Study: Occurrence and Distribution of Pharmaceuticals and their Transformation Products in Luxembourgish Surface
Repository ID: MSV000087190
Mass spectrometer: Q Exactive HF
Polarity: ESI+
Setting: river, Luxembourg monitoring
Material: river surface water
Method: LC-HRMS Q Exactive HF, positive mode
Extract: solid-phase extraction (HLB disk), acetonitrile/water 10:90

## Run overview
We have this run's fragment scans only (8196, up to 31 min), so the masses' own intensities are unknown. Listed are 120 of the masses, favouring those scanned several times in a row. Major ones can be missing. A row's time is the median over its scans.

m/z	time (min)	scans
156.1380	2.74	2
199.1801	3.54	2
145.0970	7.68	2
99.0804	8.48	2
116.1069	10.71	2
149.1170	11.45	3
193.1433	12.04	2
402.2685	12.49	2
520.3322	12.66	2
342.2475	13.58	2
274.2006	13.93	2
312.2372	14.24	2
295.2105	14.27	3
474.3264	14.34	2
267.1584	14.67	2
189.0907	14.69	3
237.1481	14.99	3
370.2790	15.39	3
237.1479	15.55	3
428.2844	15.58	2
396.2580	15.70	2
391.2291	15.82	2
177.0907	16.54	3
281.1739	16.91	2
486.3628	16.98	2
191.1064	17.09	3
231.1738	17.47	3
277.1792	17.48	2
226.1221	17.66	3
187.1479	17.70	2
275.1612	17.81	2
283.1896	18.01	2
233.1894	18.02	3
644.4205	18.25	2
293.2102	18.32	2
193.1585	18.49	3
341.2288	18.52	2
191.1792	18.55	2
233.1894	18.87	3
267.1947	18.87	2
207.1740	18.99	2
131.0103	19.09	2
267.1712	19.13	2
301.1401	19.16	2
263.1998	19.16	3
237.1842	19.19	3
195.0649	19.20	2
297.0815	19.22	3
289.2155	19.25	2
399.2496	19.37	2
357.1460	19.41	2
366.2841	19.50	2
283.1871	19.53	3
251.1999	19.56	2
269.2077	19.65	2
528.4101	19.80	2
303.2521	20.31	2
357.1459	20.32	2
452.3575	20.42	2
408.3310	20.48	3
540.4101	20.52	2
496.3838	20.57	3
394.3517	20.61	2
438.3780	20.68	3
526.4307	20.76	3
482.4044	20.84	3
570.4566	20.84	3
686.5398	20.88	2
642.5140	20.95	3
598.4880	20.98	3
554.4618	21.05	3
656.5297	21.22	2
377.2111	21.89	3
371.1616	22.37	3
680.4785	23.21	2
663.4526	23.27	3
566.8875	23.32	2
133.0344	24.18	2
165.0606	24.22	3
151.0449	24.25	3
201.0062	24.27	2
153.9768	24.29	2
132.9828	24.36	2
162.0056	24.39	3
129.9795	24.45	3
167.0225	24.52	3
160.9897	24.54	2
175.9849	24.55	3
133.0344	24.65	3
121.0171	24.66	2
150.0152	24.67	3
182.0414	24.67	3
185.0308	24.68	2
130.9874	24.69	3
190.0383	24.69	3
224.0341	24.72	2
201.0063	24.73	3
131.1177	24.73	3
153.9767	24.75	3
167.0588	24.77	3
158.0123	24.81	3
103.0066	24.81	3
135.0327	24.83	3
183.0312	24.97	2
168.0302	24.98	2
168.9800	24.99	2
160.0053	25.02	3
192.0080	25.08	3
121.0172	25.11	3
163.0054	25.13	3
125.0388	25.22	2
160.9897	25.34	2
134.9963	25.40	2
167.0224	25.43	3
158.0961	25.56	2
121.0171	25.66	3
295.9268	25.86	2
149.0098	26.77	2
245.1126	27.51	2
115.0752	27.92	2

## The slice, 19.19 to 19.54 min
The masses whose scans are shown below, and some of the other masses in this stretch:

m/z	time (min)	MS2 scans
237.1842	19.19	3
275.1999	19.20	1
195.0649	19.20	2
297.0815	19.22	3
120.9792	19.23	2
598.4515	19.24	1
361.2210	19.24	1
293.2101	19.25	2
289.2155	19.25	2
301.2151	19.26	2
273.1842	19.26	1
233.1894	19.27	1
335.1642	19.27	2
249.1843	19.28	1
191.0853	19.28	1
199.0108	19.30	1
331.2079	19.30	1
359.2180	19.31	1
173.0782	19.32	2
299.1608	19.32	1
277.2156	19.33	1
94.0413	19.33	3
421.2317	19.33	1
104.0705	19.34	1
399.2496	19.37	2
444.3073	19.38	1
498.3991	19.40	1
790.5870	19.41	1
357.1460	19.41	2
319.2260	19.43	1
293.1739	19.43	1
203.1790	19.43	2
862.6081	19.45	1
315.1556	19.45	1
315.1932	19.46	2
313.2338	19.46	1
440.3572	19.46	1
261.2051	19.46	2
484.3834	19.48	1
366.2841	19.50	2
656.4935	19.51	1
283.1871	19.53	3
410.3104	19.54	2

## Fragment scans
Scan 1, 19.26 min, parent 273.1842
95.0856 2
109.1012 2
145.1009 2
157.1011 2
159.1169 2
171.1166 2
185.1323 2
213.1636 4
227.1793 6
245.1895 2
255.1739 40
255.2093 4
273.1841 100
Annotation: Ion formula C18H25O2+; adduct and structure open.
Fragment ions:
- 273.1841: C18H25O2+ precursor
- 255.1739: C18H23O+ (H2O lost)
- 245.1895: C17H25O+ (CO lost)
- 227.1793: C17H23+ (CH2O2 lost)
- 213.1636: C16H21+ (C2H4O2 lost)
- 185.1323: C14H17+ (C4H8O2 lost)
- 171.1166: C13H15+
- 159.1169: C12H15+
- 157.1011: C12H13+
- 145.1009: C11H13+
- 109.1012: C8H13+
- 95.0856: C7H11+

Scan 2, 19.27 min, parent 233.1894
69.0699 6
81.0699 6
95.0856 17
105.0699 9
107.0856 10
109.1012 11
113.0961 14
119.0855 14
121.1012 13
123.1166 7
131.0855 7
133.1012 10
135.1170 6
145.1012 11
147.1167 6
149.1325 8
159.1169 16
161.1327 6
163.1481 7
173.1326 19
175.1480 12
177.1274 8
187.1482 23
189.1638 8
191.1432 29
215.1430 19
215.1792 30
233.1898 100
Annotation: Ion formula C16H25O+; adduct and structure open.
Fragment ions:
- 233.1898: C16H25O+ precursor
- 215.1792: C16H23+ (H2O lost)
- 191.1432: C13H19O+ (C3H6 lost)
- 189.1638: C14H21+ (C2H4O lost)
- 187.1482: C14H19+ (C2H6O lost)
- 177.1274: C12H17O+ (C4H8 lost)
- 175.1480: C13H19+ (C3H6O lost)
- 173.1326: C13H17+ (C3H8O lost)
- 163.1481: C12H19+ (C4H6O lost)
- 161.1327: C12H17+ (C4H8O lost)
- 159.1169: C12H15+ (C4H10O lost)
- 149.1325: C11H17+ (C5H8O lost)
- 147.1167: C11H15+ (C5H10O lost)
- 145.1012: C11H13+ (C5H12O lost)
- 135.1170: C10H15+ (C6H10O lost)
- 133.1012: C10H13+
- 131.0855: C10H11+
- 123.1166: C9H15+
- 121.1012: C9H13+
- 119.0855: C9H11+
- 113.0961: C7H13O+
- 109.1012: C8H13+
- 107.0856: C8H11+
- 105.0699: C8H9+
- 95.0856: C7H11+
- 81.0699: C6H9+
- 69.0699: C5H9+

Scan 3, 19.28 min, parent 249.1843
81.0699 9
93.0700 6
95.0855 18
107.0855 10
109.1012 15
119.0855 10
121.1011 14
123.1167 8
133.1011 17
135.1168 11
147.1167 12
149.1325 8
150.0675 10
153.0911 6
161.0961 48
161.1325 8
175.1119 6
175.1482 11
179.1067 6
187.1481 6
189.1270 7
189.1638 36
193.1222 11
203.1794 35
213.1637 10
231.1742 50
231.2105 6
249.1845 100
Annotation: Ion formula C16H25O2+; adduct and structure open.
Fragment ions:
- 249.1845: C16H25O2+ precursor
- 231.1742: C16H23O+ (H2O lost)
- 213.1637: C16H21+ (2 H2O lost)
- 203.1794: C15H23+ (CH2O2 lost)
- 193.1222: C12H17O2+ (C4H8 lost)
- 189.1638: C14H21+ (C2H4O2 lost)
- 189.1270: C13H17O+ (C3H8O lost)
- 187.1481: C14H19+ (C2H6O2 lost)
- 179.1067: C11H15O2+ (C5H10 lost)
- 175.1482: C13H19+ (C3H6O2 lost)
- 175.1119: C12H15O+ (C4H10O lost)
- 161.1325: C12H17+ (C4H8O2 lost)
- 161.0961: C11H13O+ (C5H12O lost)
- 153.0911: C9H13O2+ (C7H12 lost)
- 150.0675: C9H10O2+•
- 149.1325: C11H17+
- 147.1167: C11H15+
- 135.1168: C10H15+
- 133.1011: C10H13+
- 123.1167: C9H15+
- 121.1011: C9H13+
- 119.0855: C9H11+
- 109.1012: C8H13+
- 107.0855: C8H11+
- 95.0855: C7H11+
- 93.0700: C7H9+
- 81.0699: C6H9+

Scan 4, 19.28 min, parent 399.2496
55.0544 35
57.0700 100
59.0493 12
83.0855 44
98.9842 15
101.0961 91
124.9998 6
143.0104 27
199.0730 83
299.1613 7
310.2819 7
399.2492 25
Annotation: [M+H]+, C18H39O7P, CCCCOCCOP(=O)(OCCOCCCC)OCCOCCCC, Tri(butoxyethyl)phosphate [level 2].
Fragment ions:
- 399.2492: C18H40O7P+ precursor
- 299.1613: C12H28O6P+
- 199.0730: C6H16O5P+
- 143.0104: C2H8O5P+
- 124.9998: C2H6O4P+
- 101.0961: C6H13O+
- 98.9842: H4O4P+
- 83.0855: C6H11+
- 59.0493: C3H7O+
- 57.0700: C4H9+
- 55.0544: C4H7+

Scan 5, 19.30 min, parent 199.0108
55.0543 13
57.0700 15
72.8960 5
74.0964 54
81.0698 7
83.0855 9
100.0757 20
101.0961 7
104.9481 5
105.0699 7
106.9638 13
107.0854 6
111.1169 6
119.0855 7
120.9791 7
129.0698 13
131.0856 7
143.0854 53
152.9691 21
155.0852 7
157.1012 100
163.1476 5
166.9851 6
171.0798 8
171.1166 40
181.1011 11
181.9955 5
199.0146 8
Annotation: Likely nickel adduct ion: NiC4H13O5+.

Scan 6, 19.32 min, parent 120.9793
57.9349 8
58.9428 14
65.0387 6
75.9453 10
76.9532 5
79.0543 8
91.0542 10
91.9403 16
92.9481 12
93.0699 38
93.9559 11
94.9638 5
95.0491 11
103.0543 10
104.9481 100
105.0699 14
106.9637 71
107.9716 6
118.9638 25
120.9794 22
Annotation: Reads as inorganic or metal-containing ion.

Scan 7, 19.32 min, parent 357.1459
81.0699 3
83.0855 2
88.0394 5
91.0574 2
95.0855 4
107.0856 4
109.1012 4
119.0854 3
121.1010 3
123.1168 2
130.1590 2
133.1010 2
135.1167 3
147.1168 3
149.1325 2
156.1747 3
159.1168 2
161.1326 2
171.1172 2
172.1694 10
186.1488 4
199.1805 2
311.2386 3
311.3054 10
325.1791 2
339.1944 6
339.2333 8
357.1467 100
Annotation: Low-mass fragments fit 171.1172 C13H15+, 161.1326 C12H17+, 159.1168 C12H15+, 156.1747 C10H22N+, 149.1325 C11H17+, 147.1168 C11H15+, 135.1167 C10H15+, 133.1010 C10H13+, 130.1590 C8H20N+, 123.1168 C9H15+, 121.1010 C9H13+, 119.0854 C9H11+, 109.1012 C8H13+, 107.0856 C8H11+, 95.0855 C7H11+, 88.0394 C3H6NO2+, 83.0855 C6H11+, 81.0699 C6H9+.

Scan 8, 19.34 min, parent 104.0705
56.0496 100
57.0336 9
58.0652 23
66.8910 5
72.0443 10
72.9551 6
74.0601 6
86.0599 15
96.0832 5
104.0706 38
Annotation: Ion formula C4H10NO2+; adduct and structure open.
Fragment ions:
- 104.0706: C4H10NO2+ precursor
- 86.0599: C4H8NO+ (H2O lost)
- 74.0601: C3H8NO+ (CH2O lost)
- 72.0443: C3H6NO+ (CH4O lost)
- 58.0652: C3H8N+ (CH2O2 lost)
- 57.0336: C3H5O+ (CH5NO lost)
- 56.0496: C3H6N+ (CH4O2 lost)

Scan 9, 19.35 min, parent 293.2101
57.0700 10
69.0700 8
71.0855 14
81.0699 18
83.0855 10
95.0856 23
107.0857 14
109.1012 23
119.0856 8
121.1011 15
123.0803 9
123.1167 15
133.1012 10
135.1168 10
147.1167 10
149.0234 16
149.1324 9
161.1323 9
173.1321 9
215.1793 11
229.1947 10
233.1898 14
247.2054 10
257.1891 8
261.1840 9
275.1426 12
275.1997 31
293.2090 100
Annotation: Ion formula C18H29O3+; adduct and structure open.
Fragment ions:
- 293.2090: C18H29O3+ precursor
- 275.1997: C18H27O2+ (H2O lost)
- 261.1840: C17H25O2+ (CH4O lost)
- 257.1891: C18H25O+ (2 H2O lost)
- 247.2054: C17H27O+ (CH2O2 lost)
- 233.1898: C16H25O+ (C2H4O2 lost)
- 229.1947: C17H25+ (CH2O2 + H2O lost)
- 215.1793: C16H23+ (C2H6O3 lost)
- 173.1321: C13H17+
- 161.1323: C12H17+
- 149.1324: C11H17+
- 147.1167: C11H15+
- 135.1168: C10H15+
- 133.1012: C10H13+
- 123.1167: C9H15+
- 123.0803: C8H11O+
- 121.1011: C9H13+
- 119.0856: C9H11+
- 109.1012: C8H13+
- 107.0857: C8H11+
- 95.0856: C7H11+
- 83.0855: C6H11+
- 81.0699: C6H9+
- 71.0855: C5H11+
- 69.0700: C5H9+
- 57.0700: C4H9+

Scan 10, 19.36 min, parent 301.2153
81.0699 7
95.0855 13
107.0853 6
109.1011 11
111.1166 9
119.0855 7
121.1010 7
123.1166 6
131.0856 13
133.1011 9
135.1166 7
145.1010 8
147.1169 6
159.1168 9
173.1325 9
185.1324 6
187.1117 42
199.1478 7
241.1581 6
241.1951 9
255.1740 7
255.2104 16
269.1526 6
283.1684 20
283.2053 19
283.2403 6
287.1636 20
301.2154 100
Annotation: Ion formula C20H29O2+; adduct and structure open.
Fragment ions:
- 301.2154: C20H29O2+ precursor
- 283.2053: C20H27O+ (H2O lost)
- 255.2104: C19H27+ (CH2O2 lost)
- 255.1740: C18H23O+ (C2H6O lost)
- 241.1951: C18H25+ (C2H4O2 lost)
- 241.1581: C17H21O+ (C3H8O lost)
- 199.1478: C15H19+
- 187.1117: C13H15O+
- 185.1324: C14H17+
- 173.1325: C13H17+
- 159.1168: C12H15+
- 147.1169: C11H15+
- 145.1010: C11H13+
- 135.1166: C10H15+
- 133.1011: C10H13+
- 131.0856: C10H11+
- 123.1166: C9H15+
- 121.1010: C9H13+
- 119.0855: C9H11+
- 111.1166: C8H15+
- 109.1011: C8H13+
- 107.0853: C8H11+
- 95.0855: C7H11+
- 81.0699: C6H9+

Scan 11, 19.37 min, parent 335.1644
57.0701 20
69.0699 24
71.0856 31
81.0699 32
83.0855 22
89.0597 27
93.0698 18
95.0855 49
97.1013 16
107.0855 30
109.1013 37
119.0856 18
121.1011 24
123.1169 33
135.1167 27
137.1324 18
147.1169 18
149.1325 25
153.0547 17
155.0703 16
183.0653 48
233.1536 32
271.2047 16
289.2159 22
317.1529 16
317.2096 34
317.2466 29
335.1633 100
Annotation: Neutral losses: H2O to 317.1529. Low-mass fragments fit 153.0547 C8H9O3+, 149.1325 C11H17+, 147.1169 C11H15+, 137.1324 C10H17+, 135.1167 C10H15+, 123.1169 C9H15+, 121.1011 C9H13+, 119.0856 C9H11+, 109.1013 C8H13+, 107.0855 C8H11+, 97.1013 C7H13+, 95.0855 C7H11+, 93.0698 C7H9+, 89.0597 C4H9O2+, 83.0855 C6H11+, 81.0699 C6H9+, 71.0856 C5H11+, 69.0699 C5H9+, 57.0701 C4H9+. Commonly read as 89.0597 (polyethylene glycol unit), though other structures fit.

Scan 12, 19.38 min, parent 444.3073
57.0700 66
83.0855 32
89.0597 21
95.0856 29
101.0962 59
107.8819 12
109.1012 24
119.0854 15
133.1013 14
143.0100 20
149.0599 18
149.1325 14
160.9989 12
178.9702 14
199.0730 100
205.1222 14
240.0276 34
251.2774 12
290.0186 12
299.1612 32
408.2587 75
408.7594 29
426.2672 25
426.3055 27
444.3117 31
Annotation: C20H47NO7P+; most likely C20H43O7P as [M+NH4]+. No structure assigned. A better scan would help confirm this.
Fragment ions:
- 444.3117: C20H47NO7P+ precursor
- 299.1612: C12H28O6P+
- 205.1222: C13H17O2+
- 199.0730: C6H16O5P+
- 160.9989: C5H6O4P+
- 149.1325: C11H17+
- 149.0599: C9H9O2+
- 143.0100: C2H8O5P+
- 133.1013: C10H13+
- 119.0854: C9H11+
- 109.1012: C8H13+
- 101.0962: C6H13O+
- 95.0856: C7H11+
- 89.0597: C4H9O2+
- 83.0855: C6H11+
- 57.0700: C4H9+

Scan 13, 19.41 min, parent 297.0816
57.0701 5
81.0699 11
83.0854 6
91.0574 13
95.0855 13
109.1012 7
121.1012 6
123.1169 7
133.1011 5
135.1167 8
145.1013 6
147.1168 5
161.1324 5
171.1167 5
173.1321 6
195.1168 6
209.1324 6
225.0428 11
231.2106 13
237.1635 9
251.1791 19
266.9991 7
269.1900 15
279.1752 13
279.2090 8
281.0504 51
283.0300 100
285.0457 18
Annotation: Low-mass fragments fit 95.0855 C7H11+, 83.0854 C6H11+, 81.0699 C6H9+, 57.0701 C4H9+.

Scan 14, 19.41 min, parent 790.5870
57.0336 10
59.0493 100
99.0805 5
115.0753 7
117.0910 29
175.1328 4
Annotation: [M+NH4]+ of C39H80O14, probably CC(O)COC(C)COC(C)COC(C)COC(C)COC(C)COC(C)COC(C)COC(C)COC(C)COC(C)COC(C)COC(C)CO.
Possible structures for C39H80O14 [M+NH4]+ (probability):
- CC(O)COC(C)COC(C)COC(C)COC(C)COC(C)COC(C)COC(C)COC(C)COC(C)COC(C)COC(C)COC(C)CO, p=77%
- something else, p=23%
Fragment ions:
- 175.1328: C9H19O3+
- 117.0910: C6H13O2+
- 115.0753: C6H11O2+
- 99.0805: C6H11O+
- 59.0493: C3H7O+
- 57.0336: C3H5O+

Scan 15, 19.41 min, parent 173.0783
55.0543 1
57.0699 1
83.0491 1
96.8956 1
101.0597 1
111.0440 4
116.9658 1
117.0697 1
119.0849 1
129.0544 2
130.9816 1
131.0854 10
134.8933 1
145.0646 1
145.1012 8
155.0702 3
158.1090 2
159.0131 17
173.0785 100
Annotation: Best ion formula, uncertain: C6H14NaO4+. This ion alone may not settle the call.

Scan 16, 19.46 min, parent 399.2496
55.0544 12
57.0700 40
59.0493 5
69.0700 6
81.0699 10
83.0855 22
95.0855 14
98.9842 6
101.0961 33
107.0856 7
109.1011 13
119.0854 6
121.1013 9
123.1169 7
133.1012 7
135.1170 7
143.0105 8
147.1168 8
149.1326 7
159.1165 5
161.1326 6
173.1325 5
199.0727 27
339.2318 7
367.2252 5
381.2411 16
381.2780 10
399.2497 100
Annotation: Tentatively Tri(butoxyethyl)phosphate, CCCCOCCOP(=O)(OCCOCCCC)OCCOCCCC (C18H39O7P, [M+H]+).
Possible structures for C18H39O7P [M+H]+ (probability):
- Tri(butoxyethyl)phosphate, CCCCOCCOP(=O)(OCCOCCCC)OCCOCCCC, p=65%
- tris[2-(2-methylpropoxy)ethyl] phosphate, CC(C)COCCOP(=O)(OCCOCC(C)C)OCCOCC(C)C, p=3%
- tris(2-butan-2-yloxyethyl) phosphate, CCC(C)OCCOP(=O)(OCCOC(C)CC)OCCOC(C)CC, p=3%
- something else, p=29%
Fragment ions:
- 399.2497: C18H40O7P+ precursor
- 381.2411: C18H38O6P+ (H2O lost)
- 367.2252: C17H36O6P+ (CH4O lost)
- 199.0727: C6H16O5P+
- 173.1325: C13H17+
- 161.1326: C12H17+
- 159.1165: C12H15+
- 149.1326: C11H17+
- 147.1168: C11H15+
- 143.0105: C2H8O5P+
- 135.1170: C10H15+
- 133.1012: C10H13+
- 123.1169: C9H15+
- 121.1013: C9H13+
- 119.0854: C9H11+
- 109.1011: C8H13+
- 107.0856: C8H11+
- 101.0961: C6H13O+
- 98.9842: H4O4P+
- 95.0855: C7H11+
- 83.0855: C6H11+
- 81.0699: C6H9+
- 69.0700: C5H9+
- 59.0493: C3H7O+
- 57.0700: C4H9+
- 55.0544: C4H7+

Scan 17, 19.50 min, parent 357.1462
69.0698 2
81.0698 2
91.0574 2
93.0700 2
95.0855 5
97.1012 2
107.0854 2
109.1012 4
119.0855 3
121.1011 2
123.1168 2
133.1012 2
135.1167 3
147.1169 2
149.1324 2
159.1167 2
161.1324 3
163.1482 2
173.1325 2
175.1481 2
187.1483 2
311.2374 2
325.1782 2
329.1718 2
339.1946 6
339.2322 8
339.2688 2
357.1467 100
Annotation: Low-mass fragments fit 173.1325 C13H17+, 163.1482 C12H19+, 161.1324 C12H17+, 159.1167 C12H15+, 149.1324 C11H17+, 147.1169 C11H15+, 135.1167 C10H15+, 133.1012 C10H13+, 123.1168 C9H15+, 121.1011 C9H13+, 119.0855 C9H11+, 109.1012 C8H13+, 107.0854 C8H11+, 97.1012 C7H13+, 95.0855 C7H11+, 93.0700 C7H9+, 81.0698 C6H9+, 69.0698 C5H9+.

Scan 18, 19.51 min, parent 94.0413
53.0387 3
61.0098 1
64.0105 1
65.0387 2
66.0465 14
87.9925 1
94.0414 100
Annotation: Neutral losses: CO to 66.0465. Low-mass fragments fit 65.0387 C5H5+, 53.0387 C4H5+.

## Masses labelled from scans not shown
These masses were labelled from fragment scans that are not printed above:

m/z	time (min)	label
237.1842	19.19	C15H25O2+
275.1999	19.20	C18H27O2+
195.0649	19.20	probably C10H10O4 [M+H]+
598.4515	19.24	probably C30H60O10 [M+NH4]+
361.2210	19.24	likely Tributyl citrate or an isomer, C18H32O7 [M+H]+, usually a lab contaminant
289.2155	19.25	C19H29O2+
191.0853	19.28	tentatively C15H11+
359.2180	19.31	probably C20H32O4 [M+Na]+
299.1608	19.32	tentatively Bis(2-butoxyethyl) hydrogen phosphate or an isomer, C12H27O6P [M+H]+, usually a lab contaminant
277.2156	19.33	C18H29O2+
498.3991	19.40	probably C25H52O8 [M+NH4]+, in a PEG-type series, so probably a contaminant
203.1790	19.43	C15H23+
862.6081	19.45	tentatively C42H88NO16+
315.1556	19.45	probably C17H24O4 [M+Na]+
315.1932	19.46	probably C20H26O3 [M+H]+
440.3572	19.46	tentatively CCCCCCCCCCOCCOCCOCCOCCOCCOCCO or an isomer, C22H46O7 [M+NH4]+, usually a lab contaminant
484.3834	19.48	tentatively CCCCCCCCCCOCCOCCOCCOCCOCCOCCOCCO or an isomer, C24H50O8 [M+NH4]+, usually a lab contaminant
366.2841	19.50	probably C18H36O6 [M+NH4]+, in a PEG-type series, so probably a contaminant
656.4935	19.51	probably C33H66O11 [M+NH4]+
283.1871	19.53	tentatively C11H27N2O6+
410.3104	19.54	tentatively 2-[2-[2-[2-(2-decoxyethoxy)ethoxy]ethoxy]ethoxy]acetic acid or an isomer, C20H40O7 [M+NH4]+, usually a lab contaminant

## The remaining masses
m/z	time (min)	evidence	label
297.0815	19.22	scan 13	not assigned
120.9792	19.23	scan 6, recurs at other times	probably an inorganic or metal-containing ion (perhaps background, or a peak's tail)
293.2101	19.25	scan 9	C18H29O3+
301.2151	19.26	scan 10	C20H29O2+
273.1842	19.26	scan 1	C18H25O2+
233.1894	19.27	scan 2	C16H25O+
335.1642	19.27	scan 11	not assigned
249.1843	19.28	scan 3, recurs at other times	C16H25O2+ (perhaps background, or a peak's tail)
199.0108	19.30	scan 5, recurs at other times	probably a nickel adduct ion (perhaps background, or a peak's tail)
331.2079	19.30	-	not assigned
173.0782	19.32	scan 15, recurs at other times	tentatively C6H14NaO4+ (perhaps background, or a peak's tail)
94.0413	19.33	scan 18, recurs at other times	not assigned (perhaps background, or a peak's tail)
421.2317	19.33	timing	probably [M+Na]+ of the molecule that gives 399.2496 (putatively Tri(butoxyethyl)phosphate), usually a lab contaminant
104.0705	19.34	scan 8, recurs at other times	C4H10NO2+ (perhaps background, or a peak's tail)
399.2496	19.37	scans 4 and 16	putatively Tri(butoxyethyl)phosphate, C18H39O7P [M+H]+, usually a lab contaminant
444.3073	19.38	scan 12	probably C20H43O7P [M+NH4]+
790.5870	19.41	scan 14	likely CC(O)COC(C)COC(C)COC(C)COC(C)COC(C)COC(C)COC(C)COC(C)COC(C)COC(C)COC(C)COC(C)CO, C39H80O14 [M+NH4]+, usually a lab contaminant
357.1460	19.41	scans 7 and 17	not assigned
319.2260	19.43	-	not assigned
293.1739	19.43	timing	probably [M+H]+ of the molecule that gives 315.1556 (C17H24O4)
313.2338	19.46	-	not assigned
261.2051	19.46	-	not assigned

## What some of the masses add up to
- At 19.37 min, 2 masses probably come from one molecule, putatively Tri(butoxyethyl)phosphate (C18H39O7P), usually a lab contaminant: 399.2496 [M+H]+ and 421.2317 [M+Na]+.
- At 19.45 min, 2 masses probably come from one molecule, C17H24O4: 315.1556 [M+Na]+ and 293.1739 [M+H]+.